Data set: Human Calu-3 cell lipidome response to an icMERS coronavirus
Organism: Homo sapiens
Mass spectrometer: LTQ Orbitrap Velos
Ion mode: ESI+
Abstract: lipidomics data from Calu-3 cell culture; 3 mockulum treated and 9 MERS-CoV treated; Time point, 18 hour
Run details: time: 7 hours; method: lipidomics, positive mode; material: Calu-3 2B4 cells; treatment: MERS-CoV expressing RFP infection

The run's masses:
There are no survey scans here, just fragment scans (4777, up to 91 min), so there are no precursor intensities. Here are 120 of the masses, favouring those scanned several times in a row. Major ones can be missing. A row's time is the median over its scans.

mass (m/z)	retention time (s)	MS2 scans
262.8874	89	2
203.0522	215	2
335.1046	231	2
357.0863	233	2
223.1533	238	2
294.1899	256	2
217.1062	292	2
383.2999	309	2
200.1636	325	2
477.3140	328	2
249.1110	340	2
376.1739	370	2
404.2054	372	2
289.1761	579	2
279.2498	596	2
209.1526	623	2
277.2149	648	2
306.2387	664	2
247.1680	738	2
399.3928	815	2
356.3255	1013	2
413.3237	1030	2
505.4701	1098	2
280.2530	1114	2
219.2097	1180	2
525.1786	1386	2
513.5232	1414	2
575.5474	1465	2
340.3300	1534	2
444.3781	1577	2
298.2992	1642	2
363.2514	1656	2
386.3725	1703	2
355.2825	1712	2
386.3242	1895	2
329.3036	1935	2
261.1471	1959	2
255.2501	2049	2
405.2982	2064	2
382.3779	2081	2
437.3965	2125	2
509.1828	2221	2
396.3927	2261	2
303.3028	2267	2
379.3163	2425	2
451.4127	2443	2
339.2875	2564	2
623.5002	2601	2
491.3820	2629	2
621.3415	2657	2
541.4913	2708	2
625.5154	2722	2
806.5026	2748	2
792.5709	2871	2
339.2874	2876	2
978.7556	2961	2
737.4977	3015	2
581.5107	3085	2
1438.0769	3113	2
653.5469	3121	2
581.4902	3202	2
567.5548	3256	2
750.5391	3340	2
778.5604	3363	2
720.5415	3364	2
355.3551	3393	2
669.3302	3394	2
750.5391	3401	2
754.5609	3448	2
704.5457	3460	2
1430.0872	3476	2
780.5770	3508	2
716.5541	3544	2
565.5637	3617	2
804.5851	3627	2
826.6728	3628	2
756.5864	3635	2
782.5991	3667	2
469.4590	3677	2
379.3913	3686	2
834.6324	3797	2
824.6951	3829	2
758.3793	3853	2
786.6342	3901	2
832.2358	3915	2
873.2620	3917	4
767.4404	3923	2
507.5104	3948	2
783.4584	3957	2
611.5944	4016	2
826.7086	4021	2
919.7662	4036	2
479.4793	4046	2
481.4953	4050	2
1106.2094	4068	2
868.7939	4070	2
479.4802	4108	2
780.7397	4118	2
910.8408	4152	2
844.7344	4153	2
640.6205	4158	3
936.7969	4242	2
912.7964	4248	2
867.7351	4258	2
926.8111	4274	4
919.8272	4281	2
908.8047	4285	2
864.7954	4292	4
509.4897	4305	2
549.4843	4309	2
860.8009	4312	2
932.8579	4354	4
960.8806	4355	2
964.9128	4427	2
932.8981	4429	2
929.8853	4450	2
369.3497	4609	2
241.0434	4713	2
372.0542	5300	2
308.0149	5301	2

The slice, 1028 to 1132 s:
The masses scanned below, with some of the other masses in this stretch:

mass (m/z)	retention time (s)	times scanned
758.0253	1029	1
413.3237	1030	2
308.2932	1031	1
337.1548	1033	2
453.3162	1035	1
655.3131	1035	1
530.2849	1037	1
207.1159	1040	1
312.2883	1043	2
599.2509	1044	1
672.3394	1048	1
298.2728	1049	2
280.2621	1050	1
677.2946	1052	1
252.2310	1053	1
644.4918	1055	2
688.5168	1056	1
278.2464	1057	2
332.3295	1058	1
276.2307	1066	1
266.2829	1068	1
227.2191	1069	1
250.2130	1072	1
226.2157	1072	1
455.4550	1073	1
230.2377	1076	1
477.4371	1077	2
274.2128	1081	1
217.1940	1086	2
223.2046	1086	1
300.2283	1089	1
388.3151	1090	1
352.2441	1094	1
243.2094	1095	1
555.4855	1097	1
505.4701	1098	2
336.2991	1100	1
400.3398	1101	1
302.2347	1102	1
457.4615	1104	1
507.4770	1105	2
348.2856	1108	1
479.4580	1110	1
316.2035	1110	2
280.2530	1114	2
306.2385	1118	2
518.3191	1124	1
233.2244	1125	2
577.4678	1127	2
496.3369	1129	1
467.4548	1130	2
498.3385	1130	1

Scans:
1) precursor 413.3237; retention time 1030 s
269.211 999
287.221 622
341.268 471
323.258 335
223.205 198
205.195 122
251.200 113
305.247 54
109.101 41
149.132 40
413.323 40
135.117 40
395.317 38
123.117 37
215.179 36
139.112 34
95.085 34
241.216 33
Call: Tentative composition C24H45O5+. (p = 0.81).
Annotated peaks:
- 413.323 = C24H45O5+ (precursor)
- 341.268 = C20H37O4+ (C4H8O lost)
- 323.258 = C20H35O3+ (C4H10O2 lost)
- 287.221 = C16H31O4+
- 269.211 = C16H29O3+
- 251.200 = C16H27O2+
- 223.205 = C15H27O+
- 205.195 = C15H25+
- 149.132 = C11H17+
- 109.101 = C8H13+

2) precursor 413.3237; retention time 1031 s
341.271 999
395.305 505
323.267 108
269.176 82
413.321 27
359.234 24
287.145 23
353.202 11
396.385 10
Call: Tentative composition C24H45O5+. This scan alone may not settle the call.

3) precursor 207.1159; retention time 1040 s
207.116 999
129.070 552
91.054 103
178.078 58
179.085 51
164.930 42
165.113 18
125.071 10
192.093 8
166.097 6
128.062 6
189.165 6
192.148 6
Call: Ion formula C16H15+; adduct and structure open. (p = 1.00).
Annotated peaks:
- 207.116 = C16H15+ (precursor)
- 179.085 = C14H11+ (C2H4 lost)
- 178.078 = C14H10+•
- 129.070 = C10H9+ (C6H6 lost)
- 91.054 = C7H7+

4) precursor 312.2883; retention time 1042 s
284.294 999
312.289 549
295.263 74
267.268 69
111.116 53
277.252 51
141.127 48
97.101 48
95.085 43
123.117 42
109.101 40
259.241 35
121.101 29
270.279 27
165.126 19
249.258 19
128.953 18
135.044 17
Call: Ion formula C19H38NO2+; adduct and structure open. (p = 0.99).
Annotated peaks:
- 312.289 = C19H38NO2+ (precursor)
- 295.263 = C19H35O2+ (NH3 lost)
- 284.294 = C18H38NO+ (CO lost)
- 277.252 = C19H33O+ (H2O + NH3 lost)
- 267.268 = C18H35O+ (CH3NO lost)
- 141.127 = C9H17O+
- 123.117 = C9H15+
- 111.116 = C8H15+
- 97.101 = C7H13+
- 95.085 = C7H11+

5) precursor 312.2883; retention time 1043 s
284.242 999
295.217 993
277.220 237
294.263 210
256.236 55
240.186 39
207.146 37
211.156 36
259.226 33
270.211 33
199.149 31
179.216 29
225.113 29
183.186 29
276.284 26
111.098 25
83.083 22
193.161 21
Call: Tentative composition C19H38NO2+. Some main peaks are unassigned, so the spectrum may be mixed.

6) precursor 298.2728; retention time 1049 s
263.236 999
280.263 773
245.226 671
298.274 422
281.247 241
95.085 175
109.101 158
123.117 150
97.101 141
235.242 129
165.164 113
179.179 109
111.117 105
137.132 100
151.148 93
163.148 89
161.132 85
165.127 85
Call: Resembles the [M+H]+ spectrum of FA 18:2 (m/z 281.2475); the precursor differs by +H3N. That gives C18H36NO2+. The scaffold is a hypothesis.
Annotated peaks:
- 298.274 = C18H36NO2+ (precursor)
- 281.247 = C18H33O2+ (NH3 lost)
- 280.263 = C18H34NO+ (H2O lost)
- 263.236 = C18H31O+ (H2O + NH3 lost)
- 245.226 = C18H29+ (2 H2O + NH3 lost)
- 179.179 = C13H23+
- 165.164 = C12H21+
- 163.148 = C12H19+
- 161.132 = C12H17+
- 151.148 = C11H19+
- 137.132 = C10H17+
- 123.117 = C9H15+
- 111.117 = C8H15+
- 109.101 = C8H13+
- 97.101 = C7H13+
- 95.085 = C7H11+

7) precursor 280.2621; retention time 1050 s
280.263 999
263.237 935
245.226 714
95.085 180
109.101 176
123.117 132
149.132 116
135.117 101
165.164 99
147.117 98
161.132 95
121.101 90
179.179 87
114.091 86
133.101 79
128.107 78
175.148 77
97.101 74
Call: Ion formula C18H34NO+; adduct and structure open. (p = 1.00).
Annotated peaks:
- 280.263 = C18H34NO+ (precursor)
- 263.237 = C18H31O+ (NH3 lost)
- 245.226 = C18H29+ (H2O + NH3 lost)
- 179.179 = C13H23+
- 165.164 = C12H21+
- 149.132 = C11H17+
- 147.117 = C11H15+
- 135.117 = C10H15+
- 133.101 = C10H13+
- 128.107 = C7H14NO+
- 123.117 = C9H15+
- 121.101 = C9H13+
- 114.091 = C6H12NO+
- 109.101 = C8H13+
- 97.101 = C7H13+
- 95.085 = C7H11+

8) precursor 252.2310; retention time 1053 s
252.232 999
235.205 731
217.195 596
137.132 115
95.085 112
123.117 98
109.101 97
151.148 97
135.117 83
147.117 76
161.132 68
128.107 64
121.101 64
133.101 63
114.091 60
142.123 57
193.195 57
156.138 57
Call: Ion formula C16H30NO+; adduct and structure open. (p = 0.98). Likely class: Fatty Acyls.
Annotated peaks:
- 252.232 = C16H30NO+ (precursor)
- 235.205 = C16H27O+ (NH3 lost)
- 217.195 = C16H25+ (H2O + NH3 lost)
- 193.195 = C14H25+ (C2H5NO lost)
- 156.138 = C9H18NO+ (C7H12 lost)
- 151.148 = C11H19+
- 142.123 = C8H16NO+
- 137.132 = C10H17+
- 135.117 = C10H15+
- 133.101 = C10H13+
- 128.107 = C7H14NO+
- 123.117 = C9H15+
- 121.101 = C9H13+
- 114.091 = C6H12NO+
- 109.101 = C8H13+
- 95.085 = C7H11+

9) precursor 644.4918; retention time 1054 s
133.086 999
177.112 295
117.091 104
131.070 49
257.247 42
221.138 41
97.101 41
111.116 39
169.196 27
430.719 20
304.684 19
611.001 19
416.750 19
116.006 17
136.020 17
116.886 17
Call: [M+NH4]+ of C32H66O11; a weak lead is CCCCCCCCCCCCOCCOCCOCCOCCOCCOCCOCCOCCOCCOCCO or something close to it. (p = 0.69). Likely class: Organooxygen compounds.
Annotated peaks:
- 257.247 = C16H33O2+
- 221.138 = C10H21O5+
- 177.112 = C8H17O4+
- 133.086 = C6H13O3+
- 131.070 = C6H11O3+
- 117.091 = C6H13O2+
- 97.101 = C7H13+

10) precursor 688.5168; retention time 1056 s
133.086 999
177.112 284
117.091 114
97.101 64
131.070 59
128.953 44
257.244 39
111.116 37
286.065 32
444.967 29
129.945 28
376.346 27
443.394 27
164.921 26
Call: [M+NH4]+ of C34H70O12; a weak lead is CCCCCCCCCCCCOCCOCCOCCOCCOCCOCCOCCOCCOCCOCCOCCO or something close to it. (p = 0.68). Likely class: Organooxygen compounds.
Annotated peaks:
- 177.112 = C8H17O4+
- 133.086 = C6H13O3+
- 131.070 = C6H11O3+
- 117.091 = C6H13O2+
- 97.101 = C7H13+

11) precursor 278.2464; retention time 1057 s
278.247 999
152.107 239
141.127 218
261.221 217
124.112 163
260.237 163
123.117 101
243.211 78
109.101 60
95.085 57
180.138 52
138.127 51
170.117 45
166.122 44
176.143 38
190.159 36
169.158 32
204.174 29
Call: Tentatively the lipid FA 18:3 amide (C18H31NO, [M+H]+). (p = 0.56).
Annotated peaks:
- 278.247 = C18H32NO+ (precursor)
- 261.221 = C18H29O+ (NH3 lost)
- 260.237 = C18H30N+ (H2O lost)
- 243.211 = C18H27+ (H2O + NH3 lost)
- 204.174 = C14H22N+ (C4H10O lost)
- 190.159 = C13H20N+ (C5H12O lost)
- 180.138 = C11H18NO+ (C7H14 lost)
- 176.143 = C12H18N+
- 169.158 = C11H21O+
- 166.122 = C10H16NO+
- 152.107 = C9H14NO+
- 141.127 = C9H17O+
- 138.127 = C9H16N+
- 124.112 = C8H14N+
- 123.117 = C9H15+
- 109.101 = C8H13+
- 95.085 = C7H11+

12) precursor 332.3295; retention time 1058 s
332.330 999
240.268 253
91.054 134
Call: [M]+ of C23H42N: Benzyl-dimethyl-tetradecylammonium, CCCCCCCCCCCCCC[N+](C)(C)Cc1ccccc1, or an isomer much like it. (p = 0.97). Likely class: Benzene and substituted derivatives.
Annotated peaks:
- 332.330 = C23H42N+ (precursor)
- 240.268 = C16H34N+ (C7H8 lost)
- 91.054 = C7H7+

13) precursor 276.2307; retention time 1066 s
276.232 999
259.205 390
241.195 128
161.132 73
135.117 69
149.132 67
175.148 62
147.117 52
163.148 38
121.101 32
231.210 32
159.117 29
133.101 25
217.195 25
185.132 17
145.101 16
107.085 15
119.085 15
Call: Ion formula C18H30NO+; adduct and structure open. (p = 0.98).
Annotated peaks:
- 276.232 = C18H30NO+ (precursor)
- 259.205 = C18H27O+ (NH3 lost)
- 241.195 = C18H25+ (H2O + NH3 lost)
- 231.210 = C17H27+ (CH3NO lost)
- 217.195 = C16H25+ (C2H5NO lost)
- 175.148 = C13H19+
- 163.148 = C12H19+
- 161.132 = C12H17+
- 159.117 = C12H15+
- 149.132 = C11H17+
- 147.117 = C11H15+
- 145.101 = C11H13+
- 135.117 = C10H15+
- 133.101 = C10H13+
- 121.101 = C9H13+

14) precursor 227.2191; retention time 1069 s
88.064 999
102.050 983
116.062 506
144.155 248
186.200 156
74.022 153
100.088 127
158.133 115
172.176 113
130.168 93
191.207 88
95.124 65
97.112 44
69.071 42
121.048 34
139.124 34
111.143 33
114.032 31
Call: Tentative composition C14H28NO+. What was isolated is the M+1 isotope of that ion.

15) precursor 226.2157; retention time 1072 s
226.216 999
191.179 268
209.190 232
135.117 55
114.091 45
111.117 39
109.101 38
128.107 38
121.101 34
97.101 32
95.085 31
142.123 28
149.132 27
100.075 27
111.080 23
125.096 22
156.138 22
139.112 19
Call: Ion formula C14H28NO+; adduct and structure open. (p = 0.92). Likely class: Fatty Acyls.
Annotated peaks:
- 226.216 = C14H28NO+ (precursor)
- 209.190 = C14H25O+ (NH3 lost)
- 191.179 = C14H23+ (H2O + NH3 lost)
- 156.138 = C9H18NO+ (C5H10 lost)
- 149.132 = C11H17+
- 142.123 = C8H16NO+ (C6H12 lost)
- 139.112 = C9H15O+ (C5H13N lost)
- 128.107 = C7H14NO+ (C7H14 lost)
- 125.096 = C8H13O+
- 121.101 = C9H13+
- 114.091 = C6H12NO+
- 111.117 = C8H15+
- 111.080 = C7H11O+
- 109.101 = C8H13+
- 100.075 = C5H10NO+
- 97.101 = C7H13+
- 95.085 = C7H11+

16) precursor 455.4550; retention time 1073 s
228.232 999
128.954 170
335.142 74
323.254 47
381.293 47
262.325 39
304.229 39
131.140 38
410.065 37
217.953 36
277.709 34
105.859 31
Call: Tentative composition C28H59N2O2+. (p = 0.82).
Annotated peaks:
- 228.232 = C14H30NO+

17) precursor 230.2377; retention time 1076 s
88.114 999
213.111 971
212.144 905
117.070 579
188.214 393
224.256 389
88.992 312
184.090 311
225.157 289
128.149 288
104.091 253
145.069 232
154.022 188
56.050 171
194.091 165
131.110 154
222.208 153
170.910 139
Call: No confident formula. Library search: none.

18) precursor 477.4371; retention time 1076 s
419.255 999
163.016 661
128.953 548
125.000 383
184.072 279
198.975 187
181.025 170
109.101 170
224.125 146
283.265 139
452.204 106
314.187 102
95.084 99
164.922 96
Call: Tentative composition C28H58N2NaO2+. Another ion of the same compound would help confirm this.

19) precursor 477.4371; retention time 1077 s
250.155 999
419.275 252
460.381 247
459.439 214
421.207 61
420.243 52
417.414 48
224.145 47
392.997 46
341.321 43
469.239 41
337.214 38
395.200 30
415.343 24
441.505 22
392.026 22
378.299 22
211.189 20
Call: Tentative composition C28H58N2NaO2+. Another ion of the same compound would help confirm this.

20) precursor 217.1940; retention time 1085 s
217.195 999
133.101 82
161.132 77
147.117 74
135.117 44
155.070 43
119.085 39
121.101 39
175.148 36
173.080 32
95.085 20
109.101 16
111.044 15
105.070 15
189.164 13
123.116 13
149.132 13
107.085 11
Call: Ion formula C16H25+; adduct and structure open. (p = 1.00).
Annotated peaks:
- 217.195 = C16H25+ (precursor)
- 189.164 = C14H21+ (C2H4 lost)
- 175.148 = C13H19+ (C3H6 lost)
- 161.132 = C12H17+ (C4H8 lost)
- 149.132 = C11H17+ (C5H8 lost)
- 147.117 = C11H15+ (C5H10 lost)
- 135.117 = C10H15+ (C6H10 lost)
- 133.101 = C10H13+ (C6H12 lost)
- 123.116 = C9H15+ (C7H10 lost)
- 121.101 = C9H13+ (C7H12 lost)
- 119.085 = C9H11+ (C7H14 lost)
- 109.101 = C8H13+
- 107.085 = C8H11+
- 105.070 = C8H9+
- 95.085 = C7H11+

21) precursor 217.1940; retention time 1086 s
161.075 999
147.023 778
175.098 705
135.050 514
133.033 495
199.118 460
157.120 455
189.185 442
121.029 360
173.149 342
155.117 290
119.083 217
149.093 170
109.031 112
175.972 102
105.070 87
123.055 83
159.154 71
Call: Ion formula C16H25+; adduct and structure open. This scan alone may not settle the call. Some main peaks are unassigned, so the spectrum may be mixed.

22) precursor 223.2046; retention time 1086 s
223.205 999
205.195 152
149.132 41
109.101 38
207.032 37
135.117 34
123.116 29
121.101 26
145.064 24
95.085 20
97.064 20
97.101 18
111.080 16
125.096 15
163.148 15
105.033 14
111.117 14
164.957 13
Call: Ion C15H27O+, likely [M+H]+ of C15H26O; structure open. (p = 0.80).
Annotated peaks:
- 223.205 = C15H27O+ (precursor)
- 205.195 = C15H25+ (H2O lost)
- 163.148 = C12H19+ (C3H8O lost)
- 149.132 = C11H17+ (C4H10O lost)
- 135.117 = C10H15+ (C5H12O lost)
- 125.096 = C8H13O+ (C7H14 lost)
- 123.116 = C9H15+
- 121.101 = C9H13+
- 111.117 = C8H15+
- 111.080 = C7H11O+
- 109.101 = C8H13+
- 97.101 = C7H13+
- 97.064 = C6H9O+
- 95.085 = C7H11+

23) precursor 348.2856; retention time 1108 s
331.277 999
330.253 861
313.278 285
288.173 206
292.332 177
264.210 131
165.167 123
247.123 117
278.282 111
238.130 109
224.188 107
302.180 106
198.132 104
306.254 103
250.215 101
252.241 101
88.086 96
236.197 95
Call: Tentative composition C20H39NNaO2+. Another ion of the same compound would help confirm this.

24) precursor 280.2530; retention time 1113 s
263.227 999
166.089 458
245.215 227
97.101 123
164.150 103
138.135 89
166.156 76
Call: Neutral losses: NH3 to 263.227. No confident formula. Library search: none.

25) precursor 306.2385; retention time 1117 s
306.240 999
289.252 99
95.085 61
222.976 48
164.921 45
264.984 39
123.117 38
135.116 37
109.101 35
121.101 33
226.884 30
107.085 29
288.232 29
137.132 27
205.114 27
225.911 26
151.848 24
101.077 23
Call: Fragments with one fitting formula: 137.132 C10H17+, 123.117 C9H15+, 109.101 C8H13+, 95.085 C7H11+. No confident formula. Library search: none.

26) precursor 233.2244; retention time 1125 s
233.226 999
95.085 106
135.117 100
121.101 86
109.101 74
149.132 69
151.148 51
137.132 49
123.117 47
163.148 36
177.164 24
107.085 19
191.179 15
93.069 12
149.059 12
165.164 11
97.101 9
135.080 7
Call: Ion formula C17H29+; adduct and structure open. (p = 1.00).
Candidates for C17H30O [M+H-H2O]+, with the chance of each:
- heptadeca-7,9,12-trien-6-ol, CCCCC=CCC=CC=CC(O)CCCCC: 15%
- C=CCCCCCC(O)C=CC=CCCCCC (in silico): 3%
- not listed: 82%
Annotated peaks:
- 233.226 = C17H29+ (precursor)
- 191.179 = C14H23+ (C3H6 lost)
- 177.164 = C13H21+ (C4H8 lost)
- 165.164 = C12H21+ (C5H8 lost)
- 163.148 = C12H19+ (C5H10 lost)
- 151.148 = C11H19+ (C6H10 lost)
- 149.132 = C11H17+ (C6H12 lost)
- 137.132 = C10H17+ (C7H12 lost)
- 135.117 = C10H15+ (C7H14 lost)
- 123.117 = C9H15+
- 121.101 = C9H13+
- 109.101 = C8H13+
- 107.085 = C8H11+
- 97.101 = C7H13+
- 95.085 = C7H11+
- 93.069 = C7H9+

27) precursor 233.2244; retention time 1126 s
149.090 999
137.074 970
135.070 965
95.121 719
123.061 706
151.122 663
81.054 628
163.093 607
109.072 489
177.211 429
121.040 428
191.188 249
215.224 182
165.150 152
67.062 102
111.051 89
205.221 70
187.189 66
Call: Ion formula C17H29+; adduct and structure open. This scan alone may not settle the call. Some main peaks are unassigned, so the spectrum may be mixed.

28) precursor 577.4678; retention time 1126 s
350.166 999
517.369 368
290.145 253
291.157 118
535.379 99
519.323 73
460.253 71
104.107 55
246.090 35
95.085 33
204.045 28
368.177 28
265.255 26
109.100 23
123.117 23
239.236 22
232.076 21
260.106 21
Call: Tentative composition C36H62N2NaO2+. Another ion of the same compound would help confirm this. Some main peaks are unassigned, so the spectrum may be mixed.

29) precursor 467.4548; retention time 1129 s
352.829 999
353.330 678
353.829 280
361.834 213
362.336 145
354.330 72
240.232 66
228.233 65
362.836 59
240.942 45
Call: Tentative composition C29H59N2O2+.

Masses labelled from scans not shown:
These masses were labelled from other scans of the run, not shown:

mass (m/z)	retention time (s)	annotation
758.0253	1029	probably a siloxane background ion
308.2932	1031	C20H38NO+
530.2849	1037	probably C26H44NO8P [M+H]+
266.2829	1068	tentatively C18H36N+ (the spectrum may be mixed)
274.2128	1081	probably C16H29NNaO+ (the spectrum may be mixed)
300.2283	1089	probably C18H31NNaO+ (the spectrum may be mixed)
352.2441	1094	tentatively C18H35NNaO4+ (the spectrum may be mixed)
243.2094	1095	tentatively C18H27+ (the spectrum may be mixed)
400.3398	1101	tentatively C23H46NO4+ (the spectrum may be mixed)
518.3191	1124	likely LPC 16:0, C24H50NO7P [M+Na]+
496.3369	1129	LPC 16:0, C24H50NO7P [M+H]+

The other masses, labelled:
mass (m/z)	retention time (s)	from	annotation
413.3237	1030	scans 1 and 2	tentatively C24H45O5+
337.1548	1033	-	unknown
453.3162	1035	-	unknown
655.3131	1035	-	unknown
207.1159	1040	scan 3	C16H15+
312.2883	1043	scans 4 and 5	C19H38NO2+
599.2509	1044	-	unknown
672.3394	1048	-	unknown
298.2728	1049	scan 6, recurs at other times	C18H36NO2+ (perhaps background, or a peak's tail)
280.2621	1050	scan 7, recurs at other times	C18H34NO+ (perhaps background, or a peak's tail)
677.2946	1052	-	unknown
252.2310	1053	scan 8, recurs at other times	C16H30NO+ (perhaps background, or a peak's tail)
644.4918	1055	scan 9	tentatively CCCCCCCCCCCCOCCOCCOCCOCCOCCOCCOCCOCCOCCOCCO or an isomer, C32H66O11 [M+NH4]+, usually a lab contaminant
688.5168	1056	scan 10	tentatively CCCCCCCCCCCCOCCOCCOCCOCCOCCOCCOCCOCCOCCOCCOCCO or an isomer, C34H70O12 [M+NH4]+, usually a lab contaminant
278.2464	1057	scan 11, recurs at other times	tentatively FA 18:3 amide, C18H31NO [M+H]+ (perhaps background, or a peak's tail)
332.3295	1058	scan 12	Benzyl-dimethyl-tetradecylammonium or an isomer, C23H42N [M]+, usually a lab contaminant
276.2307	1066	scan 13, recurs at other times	C18H30NO+ (perhaps background, or a peak's tail)
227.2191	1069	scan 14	perhaps an isotope peak of C14H28NO+
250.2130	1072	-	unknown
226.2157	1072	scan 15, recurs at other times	C14H28NO+ (perhaps background, or a peak's tail)
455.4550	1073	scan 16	tentatively C28H59N2O2+
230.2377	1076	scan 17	unknown
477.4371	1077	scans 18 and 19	tentatively C28H58N2NaO2+
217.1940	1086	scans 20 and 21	C16H25+
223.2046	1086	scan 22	probably C15H26O [M+H]+
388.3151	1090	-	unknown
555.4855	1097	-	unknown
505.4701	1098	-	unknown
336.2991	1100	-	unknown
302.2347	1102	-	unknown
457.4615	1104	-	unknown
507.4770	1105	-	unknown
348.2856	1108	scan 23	tentatively C20H39NNaO2+
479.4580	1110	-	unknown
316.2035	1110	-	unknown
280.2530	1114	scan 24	unknown
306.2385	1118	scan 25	unknown
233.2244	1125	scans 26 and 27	C17H29+
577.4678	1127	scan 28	tentatively C36H62N2NaO2+ (the spectrum may be mixed)
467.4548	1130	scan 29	tentatively C29H59N2O2+
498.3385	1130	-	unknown